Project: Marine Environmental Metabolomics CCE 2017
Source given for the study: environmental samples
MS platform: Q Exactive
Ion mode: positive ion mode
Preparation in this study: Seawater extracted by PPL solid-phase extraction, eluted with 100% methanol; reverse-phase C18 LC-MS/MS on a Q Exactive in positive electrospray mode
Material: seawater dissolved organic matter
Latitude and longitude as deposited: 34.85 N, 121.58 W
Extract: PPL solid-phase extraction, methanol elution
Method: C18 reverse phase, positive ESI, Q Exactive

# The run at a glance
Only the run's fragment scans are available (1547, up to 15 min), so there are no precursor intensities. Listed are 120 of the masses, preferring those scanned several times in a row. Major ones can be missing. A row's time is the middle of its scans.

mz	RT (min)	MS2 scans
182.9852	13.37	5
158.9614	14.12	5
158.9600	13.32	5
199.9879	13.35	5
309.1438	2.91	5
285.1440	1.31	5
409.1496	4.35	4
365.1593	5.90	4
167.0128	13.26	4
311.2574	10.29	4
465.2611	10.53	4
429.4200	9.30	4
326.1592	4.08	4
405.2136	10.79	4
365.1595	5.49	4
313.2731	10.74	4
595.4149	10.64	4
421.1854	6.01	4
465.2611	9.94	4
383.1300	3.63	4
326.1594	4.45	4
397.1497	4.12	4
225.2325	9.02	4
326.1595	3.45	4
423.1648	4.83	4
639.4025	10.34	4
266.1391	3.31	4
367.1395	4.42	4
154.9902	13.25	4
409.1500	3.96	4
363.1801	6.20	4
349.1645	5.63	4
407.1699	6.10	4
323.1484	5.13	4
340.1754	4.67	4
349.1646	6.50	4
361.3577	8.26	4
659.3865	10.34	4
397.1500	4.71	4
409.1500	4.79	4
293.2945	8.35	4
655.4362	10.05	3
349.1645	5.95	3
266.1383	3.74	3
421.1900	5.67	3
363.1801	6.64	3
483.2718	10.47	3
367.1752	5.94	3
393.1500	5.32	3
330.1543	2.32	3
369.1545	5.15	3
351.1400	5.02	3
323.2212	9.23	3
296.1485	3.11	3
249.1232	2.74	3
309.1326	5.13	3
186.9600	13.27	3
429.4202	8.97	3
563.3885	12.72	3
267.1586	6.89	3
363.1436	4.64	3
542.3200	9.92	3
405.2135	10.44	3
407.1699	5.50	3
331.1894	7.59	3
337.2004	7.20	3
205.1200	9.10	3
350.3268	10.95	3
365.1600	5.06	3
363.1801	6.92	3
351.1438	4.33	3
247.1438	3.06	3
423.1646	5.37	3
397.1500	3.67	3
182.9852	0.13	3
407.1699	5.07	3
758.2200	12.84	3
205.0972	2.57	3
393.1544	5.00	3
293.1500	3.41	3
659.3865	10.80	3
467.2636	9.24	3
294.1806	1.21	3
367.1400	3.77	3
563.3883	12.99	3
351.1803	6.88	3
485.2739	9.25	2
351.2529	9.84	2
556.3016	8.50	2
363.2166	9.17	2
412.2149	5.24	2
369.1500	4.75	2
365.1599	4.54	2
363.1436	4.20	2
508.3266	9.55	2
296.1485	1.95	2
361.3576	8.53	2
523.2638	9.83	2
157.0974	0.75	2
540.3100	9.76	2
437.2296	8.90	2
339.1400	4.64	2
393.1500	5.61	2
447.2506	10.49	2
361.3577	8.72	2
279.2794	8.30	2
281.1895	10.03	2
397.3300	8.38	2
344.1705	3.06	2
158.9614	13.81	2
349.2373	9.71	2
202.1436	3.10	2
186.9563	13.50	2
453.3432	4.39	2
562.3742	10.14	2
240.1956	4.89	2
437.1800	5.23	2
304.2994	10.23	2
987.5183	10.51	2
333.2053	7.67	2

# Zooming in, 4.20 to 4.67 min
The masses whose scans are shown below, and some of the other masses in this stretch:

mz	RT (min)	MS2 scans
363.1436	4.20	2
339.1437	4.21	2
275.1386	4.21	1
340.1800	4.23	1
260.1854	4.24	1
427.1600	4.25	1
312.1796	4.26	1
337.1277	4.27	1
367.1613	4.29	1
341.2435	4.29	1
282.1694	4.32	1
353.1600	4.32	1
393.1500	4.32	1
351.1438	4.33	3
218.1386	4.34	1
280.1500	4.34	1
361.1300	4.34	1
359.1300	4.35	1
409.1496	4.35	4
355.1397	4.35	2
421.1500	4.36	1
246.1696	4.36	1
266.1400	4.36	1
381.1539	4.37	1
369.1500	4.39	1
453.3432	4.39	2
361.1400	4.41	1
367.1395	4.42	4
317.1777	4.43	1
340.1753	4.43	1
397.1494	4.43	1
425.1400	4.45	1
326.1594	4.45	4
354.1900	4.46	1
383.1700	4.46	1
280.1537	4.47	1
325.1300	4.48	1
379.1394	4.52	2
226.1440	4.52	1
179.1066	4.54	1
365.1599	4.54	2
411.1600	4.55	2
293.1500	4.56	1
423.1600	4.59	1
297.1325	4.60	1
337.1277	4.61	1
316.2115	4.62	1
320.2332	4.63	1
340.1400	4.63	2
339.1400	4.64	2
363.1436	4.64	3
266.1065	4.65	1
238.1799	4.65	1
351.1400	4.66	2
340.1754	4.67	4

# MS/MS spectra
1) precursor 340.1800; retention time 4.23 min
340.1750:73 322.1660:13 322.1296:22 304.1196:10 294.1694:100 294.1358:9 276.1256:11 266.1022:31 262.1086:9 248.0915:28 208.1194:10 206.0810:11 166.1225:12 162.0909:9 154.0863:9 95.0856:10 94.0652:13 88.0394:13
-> Likely calcium adduct ion: CaC16H30NO4+.

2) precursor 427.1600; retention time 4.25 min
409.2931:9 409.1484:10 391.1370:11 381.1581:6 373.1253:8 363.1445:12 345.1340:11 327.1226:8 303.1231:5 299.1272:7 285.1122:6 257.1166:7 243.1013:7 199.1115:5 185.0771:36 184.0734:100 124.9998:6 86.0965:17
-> Losses from the precursor: CH2O2 + H2O to 363.1445. Fragments with one fitting formula: 86.0965 C5H12N+.

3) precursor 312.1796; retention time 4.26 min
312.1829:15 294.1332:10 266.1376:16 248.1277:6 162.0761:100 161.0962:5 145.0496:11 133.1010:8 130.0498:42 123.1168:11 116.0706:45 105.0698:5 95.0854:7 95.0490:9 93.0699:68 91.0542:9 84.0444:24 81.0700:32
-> Formula C16H25NO5 ([M+H]+), rings plus double bonds: 5. No structure assigned.
Annotated peaks:
  312.1829 = C16H26NO5+ precursor
  266.1376 = C14H20NO4+ (C2H6O lost)
  248.1277 = C14H18NO3+
  162.0761 = C6H12NO4+
  161.0962 = C11H13O+
  145.0496 = C6H9O4+
  130.0498 = C5H8NO3+
  123.1168 = C9H15+
  116.0706 = C5H10NO2+
  105.0698 = C8H9+
  95.0854 = C7H11+
  95.0490 = C6H7O+
  93.0699 = C7H9+
  91.0542 = C7H7+
  84.0444 = C4H6NO+
  81.0700 = C6H9+

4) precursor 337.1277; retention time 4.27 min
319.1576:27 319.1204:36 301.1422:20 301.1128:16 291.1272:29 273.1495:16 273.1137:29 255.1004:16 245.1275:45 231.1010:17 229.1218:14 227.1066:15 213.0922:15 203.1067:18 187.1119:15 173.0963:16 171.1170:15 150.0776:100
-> Likely calcium adduct ion: CaC14H26O5Na+.

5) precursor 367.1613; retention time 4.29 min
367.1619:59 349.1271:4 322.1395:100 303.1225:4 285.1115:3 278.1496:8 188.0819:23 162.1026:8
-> Best ion formula, uncertain: C16H23N4O6+.
Annotated peaks:
  367.1619 = C16H23N4O6+ precursor
  322.1395 = C15H20N3O5+ (CH3NO lost)
  278.1496 = C14H20N3O3+ (C2H3NO3 lost)
  188.0819 = C10H10N3O+
  162.1026 = C9H12N3+

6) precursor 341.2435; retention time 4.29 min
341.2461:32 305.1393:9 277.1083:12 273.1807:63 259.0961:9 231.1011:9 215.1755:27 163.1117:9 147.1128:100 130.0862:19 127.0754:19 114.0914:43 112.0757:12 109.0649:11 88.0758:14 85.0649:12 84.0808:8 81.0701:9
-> Best ion formula, uncertain: C18H33N2O4+.
Annotated peaks:
  341.2461 = C18H33N2O4+ precursor
  273.1807 = C13H25N2O4+ (C5H8 lost)
  215.1755 = C11H23N2O2+
  163.1117 = C11H15O+
  147.1128 = C6H15N2O2+
  130.0862 = C6H12NO2+
  127.0754 = C7H11O2+
  114.0914 = C6H12NO+
  112.0757 = C6H10NO+
  109.0649 = C7H9O+
  88.0758 = C4H10NO+
  85.0649 = C5H9O+
  84.0808 = C5H10N+
  81.0701 = C6H9+

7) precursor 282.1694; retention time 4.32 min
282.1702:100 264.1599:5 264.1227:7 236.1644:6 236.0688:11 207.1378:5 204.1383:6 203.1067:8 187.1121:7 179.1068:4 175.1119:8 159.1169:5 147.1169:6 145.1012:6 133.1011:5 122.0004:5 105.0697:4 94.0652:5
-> Best ion formula, uncertain: C15H24NO4+. A better scan would help confirm this.
Annotated peaks:
  282.1702 = C15H24NO4+ precursor
  264.1599 = C15H22NO3+ (H2O lost)
  236.1644 = C14H22NO2+ (CH2O2 lost)
  207.1378 = C13H19O2+ (C2H5NO2 lost)
  204.1383 = C13H18NO+ (C2H6O3 lost)
  203.1067 = C13H15O2+
  187.1121 = C13H15O+
  179.1068 = C11H15O2+
  175.1119 = C12H15O+
  159.1169 = C12H15+
  147.1169 = C11H15+
  105.0697 = C8H9+
  94.0652 = C6H8N+

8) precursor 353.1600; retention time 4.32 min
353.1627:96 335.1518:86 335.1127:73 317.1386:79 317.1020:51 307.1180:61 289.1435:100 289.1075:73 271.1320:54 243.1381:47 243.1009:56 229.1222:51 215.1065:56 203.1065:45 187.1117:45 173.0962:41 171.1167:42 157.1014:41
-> Losses from the precursor: 2 H2O to 317.1386, C2H6O to 307.1180, CH2O2 + H2O to 289.1435, C6H12O6 to 173.0962. Fragments with one fitting formula: 171.1167 C13H15+, 157.1014 C12H13+. Formula candidates: C19H21N4O3+ 0.38.

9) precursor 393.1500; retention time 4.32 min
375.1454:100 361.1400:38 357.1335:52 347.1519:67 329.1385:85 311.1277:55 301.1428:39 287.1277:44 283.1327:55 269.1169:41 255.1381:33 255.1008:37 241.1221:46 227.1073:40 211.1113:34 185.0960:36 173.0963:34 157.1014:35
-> Likely calcium adduct ion: CaC15H31NO6S+.

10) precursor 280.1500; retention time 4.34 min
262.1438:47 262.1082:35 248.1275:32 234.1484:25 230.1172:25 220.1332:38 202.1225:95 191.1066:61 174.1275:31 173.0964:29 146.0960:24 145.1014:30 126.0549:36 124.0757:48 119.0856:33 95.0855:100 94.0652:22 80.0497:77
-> Fragments with one fitting formula: 126.0549 C6H8NO2+, 124.0757 C7H10NO+, 95.0855 C7H11+, 80.0497 C5H6N+.

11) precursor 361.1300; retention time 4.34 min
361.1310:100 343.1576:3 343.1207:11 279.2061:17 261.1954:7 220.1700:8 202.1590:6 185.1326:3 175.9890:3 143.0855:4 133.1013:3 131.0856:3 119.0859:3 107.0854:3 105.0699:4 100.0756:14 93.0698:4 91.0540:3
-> Losses from the precursor: H2O to 343.1207. Fragments with one fitting formula: 143.0855 C11H11+, 131.0856 C10H11+, 119.0859 C9H11+, 107.0854 C8H11+, 105.0699 C8H9+, 100.0756 C5H10NO+, 93.0698 C7H9+, 91.0540 C7H7+.

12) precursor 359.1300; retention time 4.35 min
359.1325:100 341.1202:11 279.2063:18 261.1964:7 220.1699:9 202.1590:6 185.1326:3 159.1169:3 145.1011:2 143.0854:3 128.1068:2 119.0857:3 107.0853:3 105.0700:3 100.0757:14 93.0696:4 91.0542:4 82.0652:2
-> Losses from the precursor: H2O to 341.1202. Fragments with one fitting formula: 159.1169 C12H15+, 143.0854 C11H11+, 119.0857 C9H11+, 107.0853 C8H11+, 105.0700 C8H9+, 100.0757 C5H10NO+, 93.0696 C7H9+, 91.0542 C7H7+, 82.0652 C5H8N+.

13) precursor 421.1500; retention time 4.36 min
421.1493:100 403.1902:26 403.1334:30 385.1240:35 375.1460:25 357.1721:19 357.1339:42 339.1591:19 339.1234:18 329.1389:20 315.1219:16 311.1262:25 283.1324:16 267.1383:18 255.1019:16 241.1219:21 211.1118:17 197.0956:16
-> Losses from the precursor: CH2O2 to 375.1460, CH2O2 + H2O to 357.1339.

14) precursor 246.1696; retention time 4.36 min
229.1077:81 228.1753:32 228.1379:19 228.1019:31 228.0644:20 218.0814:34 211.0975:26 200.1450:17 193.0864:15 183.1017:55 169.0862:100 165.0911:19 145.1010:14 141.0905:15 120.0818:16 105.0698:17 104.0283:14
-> Best ion formula, uncertain: C12H24NO4+.

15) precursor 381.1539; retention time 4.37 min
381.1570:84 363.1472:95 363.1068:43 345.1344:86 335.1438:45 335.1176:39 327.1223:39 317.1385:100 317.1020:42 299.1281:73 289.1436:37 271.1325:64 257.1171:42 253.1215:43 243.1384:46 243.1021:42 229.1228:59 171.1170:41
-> Losses from the precursor: 2 H2O to 345.1344, 3 H2O to 327.1223, CH2O2 + H2O to 317.1385. Fragments with one fitting formula: 171.1170 C13H15+.

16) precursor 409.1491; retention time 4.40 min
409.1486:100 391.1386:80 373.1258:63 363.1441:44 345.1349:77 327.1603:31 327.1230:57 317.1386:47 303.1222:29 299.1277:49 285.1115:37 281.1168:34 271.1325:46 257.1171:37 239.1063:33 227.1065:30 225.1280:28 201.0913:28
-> [M+H]+ of C20H24O9; a weak lead is Eurycomanone, C=C1C(O)C2(O)OCC34C(CC5C(C)=CC(=O)C(O)C5(C)C23)OC(=O)C(O)C14O or something close to it.
Annotated peaks:
  409.1486 = C20H25O9+ precursor
  391.1386 = C20H23O8+ (H2O lost)
  363.1441 = C19H23O7+ (CH2O2 lost)
  345.1349 = C19H21O6+ (CH2O2 + H2O lost)
  327.1230 = C19H19O5+
  317.1386 = C18H21O5+ (C2H4O4 lost)
  303.1222 = C17H19O5+
  299.1277 = C18H19O4+
  285.1115 = C17H17O4+
  281.1168 = C18H17O3+
  271.1325 = C17H19O3+
  257.1171 = C16H17O3+
  239.1063 = C16H15O2+
  227.1065 = C15H15O2+
  225.1280 = C16H17O+
  201.0913 = C13H13O2+
Structure candidates for C20H24O9 [M+H]+, most likely first:
  Eurycomanone, C=C1C(O)C2(O)OCC34C(CC5C(C)=CC(=O)C(O)C5(C)C23)OC(=O)C(O)C14O: 0.19
  CC1C(=O)OC2C(O)C34C5CC(C(C)(C)C)C36CC(=O)OC6OC4(C(=O)O5)C12O: 0.09
  CC1=CC(=O)C(O)C2(C)C1CC1OC(=O)C(O)C3(O)C(C)C4(O)C(=O)OCC13C42: 0.07
  not listed: 0.65

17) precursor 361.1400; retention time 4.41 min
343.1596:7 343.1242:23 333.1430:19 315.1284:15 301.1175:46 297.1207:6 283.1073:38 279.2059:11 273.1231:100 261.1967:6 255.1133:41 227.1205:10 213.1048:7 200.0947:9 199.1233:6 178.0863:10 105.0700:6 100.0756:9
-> Fragments with one fitting formula: 105.0700 C8H9+, 100.0756 C5H10NO+. Formula candidates: C18H21N2O6+ 0.12.

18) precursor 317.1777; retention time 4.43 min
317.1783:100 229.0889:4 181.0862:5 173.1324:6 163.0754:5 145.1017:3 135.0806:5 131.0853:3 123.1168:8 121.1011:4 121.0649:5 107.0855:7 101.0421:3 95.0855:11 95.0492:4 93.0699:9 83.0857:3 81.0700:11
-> Fragments with one fitting formula: 173.1324 C13H17+, 131.0853 C10H11+, 123.1168 C9H15+, 121.1011 C9H13+, 107.0855 C8H11+, 95.0855 C7H11+, 95.0492 C6H7O+, 93.0699 C7H9+, 83.0857 C6H11+, 81.0700 C6H9+. Formula candidates: C16H29O4S+ 0.39.

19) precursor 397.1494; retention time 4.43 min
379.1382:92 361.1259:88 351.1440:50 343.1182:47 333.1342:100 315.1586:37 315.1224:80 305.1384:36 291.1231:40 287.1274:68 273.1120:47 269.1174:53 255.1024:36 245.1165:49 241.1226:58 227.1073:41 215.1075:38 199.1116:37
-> Losses from the precursor: H2O to 379.1382, CH2O2 to 351.1440, 3 H2O to 343.1182, CH2O2 + H2O to 333.1342.

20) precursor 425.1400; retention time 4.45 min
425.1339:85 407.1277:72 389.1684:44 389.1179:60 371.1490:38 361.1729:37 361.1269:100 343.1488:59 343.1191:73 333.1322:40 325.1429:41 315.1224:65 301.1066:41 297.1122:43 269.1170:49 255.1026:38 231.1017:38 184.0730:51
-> Likely calcium adduct ion: CaC15H31NO8S+. A better scan would help confirm this.

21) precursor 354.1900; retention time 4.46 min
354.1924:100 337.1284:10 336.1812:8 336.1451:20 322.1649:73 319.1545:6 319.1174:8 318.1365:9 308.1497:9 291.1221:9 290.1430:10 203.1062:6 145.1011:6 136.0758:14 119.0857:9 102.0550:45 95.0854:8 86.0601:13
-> Best ion formula, uncertain: C18H28NO6+. A better scan would help confirm this.
Annotated peaks:
  354.1924 = C18H28NO6+ precursor
  336.1812 = C18H26NO5+ (H2O lost)
  322.1649 = C17H24NO5+ (CH4O lost)
  319.1545 = C18H23O5+ (H2O + NH3 lost)
  308.1497 = C16H22NO5+ (C2H6O lost)
  291.1221 = C16H19O5+
  203.1062 = C13H15O2+
  136.0758 = C8H10NO+
  119.0857 = C9H11+
  102.0550 = C4H8NO2+
  95.0854 = C7H11+
  86.0601 = C4H8NO+

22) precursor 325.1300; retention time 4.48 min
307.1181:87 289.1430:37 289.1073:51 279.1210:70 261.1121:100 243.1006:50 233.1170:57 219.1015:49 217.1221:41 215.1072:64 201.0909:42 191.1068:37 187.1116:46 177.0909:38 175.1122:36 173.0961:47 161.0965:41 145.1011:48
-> Unassigned.

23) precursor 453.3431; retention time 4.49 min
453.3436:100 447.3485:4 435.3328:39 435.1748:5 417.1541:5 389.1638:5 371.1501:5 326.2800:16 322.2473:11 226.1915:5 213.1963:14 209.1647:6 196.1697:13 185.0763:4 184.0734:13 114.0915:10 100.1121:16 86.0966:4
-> Losses from the precursor: H2O to 435.3328. Formula candidates: C24H45N4O4+ 0.59. If right, neutral C24H44N4O4, [M+H]+. Assuming C24H45N4O4+: peaks explained: 435.3328 C24H43N4O3+, 326.2800 C18H36N3O2+, 226.1915 C12H24N3O+, 213.1963 C12H25N2O+, 209.1647 C12H21N2O+, 196.1697 C12H22NO+, 114.0915 C6H12NO+, 100.1121 C6H14N+, 86.0966 C5H12N+.

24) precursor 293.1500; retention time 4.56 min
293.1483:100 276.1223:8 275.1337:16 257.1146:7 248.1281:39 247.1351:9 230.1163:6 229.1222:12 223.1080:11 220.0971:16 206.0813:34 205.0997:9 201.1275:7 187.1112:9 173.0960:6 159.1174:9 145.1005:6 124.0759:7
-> The ion is C15H21N2O4+. A better scan would help confirm this.
Annotated peaks:
  293.1483 = C15H21N2O4+ precursor
  276.1223 = C15H18NO4+ (NH3 lost)
  248.1281 = C14H18NO3+ (CH3NO lost)
  223.1080 = C11H15N2O3+ (C4H6O lost)
  220.0971 = C12H14NO3+ (C3H7NO lost)
  206.0813 = C11H12NO3+ (C4H9NO lost)
  201.1275 = C14H17O+ (CH4N2O3 lost)
  187.1112 = C13H15O+
  173.0960 = C12H13O+
  159.1174 = C12H15+
  124.0759 = C7H10NO+

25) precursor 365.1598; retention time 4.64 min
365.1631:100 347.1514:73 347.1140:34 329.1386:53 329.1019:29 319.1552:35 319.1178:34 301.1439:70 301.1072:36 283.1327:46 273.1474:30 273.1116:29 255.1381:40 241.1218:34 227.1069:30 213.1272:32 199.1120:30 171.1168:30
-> Losses from the precursor: 2 H2O to 329.1386, CH2O2 to 319.1552, C2H6O to 319.1178, CH2O2 + H2O to 301.1439. Fragments with one fitting formula: 171.1168 C13H15+. Formula candidates: C20H21N4O3+ 0.13.

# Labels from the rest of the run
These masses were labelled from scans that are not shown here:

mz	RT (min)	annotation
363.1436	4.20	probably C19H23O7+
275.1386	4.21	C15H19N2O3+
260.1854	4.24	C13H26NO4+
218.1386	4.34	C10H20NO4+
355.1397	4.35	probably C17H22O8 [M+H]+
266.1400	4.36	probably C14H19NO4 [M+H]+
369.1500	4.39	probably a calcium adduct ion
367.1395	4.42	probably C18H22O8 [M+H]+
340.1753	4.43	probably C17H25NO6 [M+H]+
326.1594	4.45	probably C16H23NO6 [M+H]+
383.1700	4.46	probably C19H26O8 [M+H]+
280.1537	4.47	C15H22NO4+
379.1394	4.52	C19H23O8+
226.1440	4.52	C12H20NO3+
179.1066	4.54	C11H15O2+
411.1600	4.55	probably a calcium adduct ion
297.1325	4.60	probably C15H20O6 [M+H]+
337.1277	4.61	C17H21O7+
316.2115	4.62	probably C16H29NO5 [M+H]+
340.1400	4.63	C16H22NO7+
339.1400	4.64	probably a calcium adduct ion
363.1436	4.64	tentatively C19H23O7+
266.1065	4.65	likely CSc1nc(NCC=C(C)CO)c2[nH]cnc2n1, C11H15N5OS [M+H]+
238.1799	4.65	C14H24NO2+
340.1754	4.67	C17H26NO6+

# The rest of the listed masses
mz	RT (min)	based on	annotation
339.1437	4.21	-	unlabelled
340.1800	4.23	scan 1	probably a calcium adduct ion
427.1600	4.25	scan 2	unlabelled
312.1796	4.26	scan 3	probably C16H25NO5 [M+H]+
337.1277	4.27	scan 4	probably a calcium adduct ion
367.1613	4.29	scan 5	tentatively C16H23N4O6+
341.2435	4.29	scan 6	tentatively C18H33N2O4+
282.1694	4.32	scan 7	tentatively C15H24NO4+
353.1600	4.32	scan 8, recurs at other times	unlabelled (perhaps background, or a peak's tail)
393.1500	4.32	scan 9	probably a calcium adduct ion
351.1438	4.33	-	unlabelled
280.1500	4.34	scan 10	unlabelled
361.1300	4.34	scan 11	unlabelled
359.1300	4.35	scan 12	unlabelled
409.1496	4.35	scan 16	tentatively Eurycomanone or an isomer, C20H24O9 [M+H]+
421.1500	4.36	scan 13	unlabelled
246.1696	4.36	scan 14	tentatively C12H24NO4+
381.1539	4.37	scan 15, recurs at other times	unlabelled (perhaps background, or a peak's tail)
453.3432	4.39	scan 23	unlabelled
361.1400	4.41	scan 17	unlabelled
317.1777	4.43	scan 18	unlabelled
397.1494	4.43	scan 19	unlabelled
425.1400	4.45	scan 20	probably a calcium adduct ion
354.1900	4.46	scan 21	tentatively C18H28NO6+
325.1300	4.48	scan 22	unlabelled
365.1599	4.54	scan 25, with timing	probably [M+H-H2O]+ of the molecule that gives 383.1700 (C19H26O8)
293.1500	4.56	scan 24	probably C15H21N2O4+
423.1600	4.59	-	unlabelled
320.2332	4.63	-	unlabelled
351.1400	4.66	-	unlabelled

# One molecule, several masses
- At 4.46 min, 2 masses probably come from one molecule, C19H26O8: 383.1700 [M+H]+ and 365.1599 [M+H-H2O]+.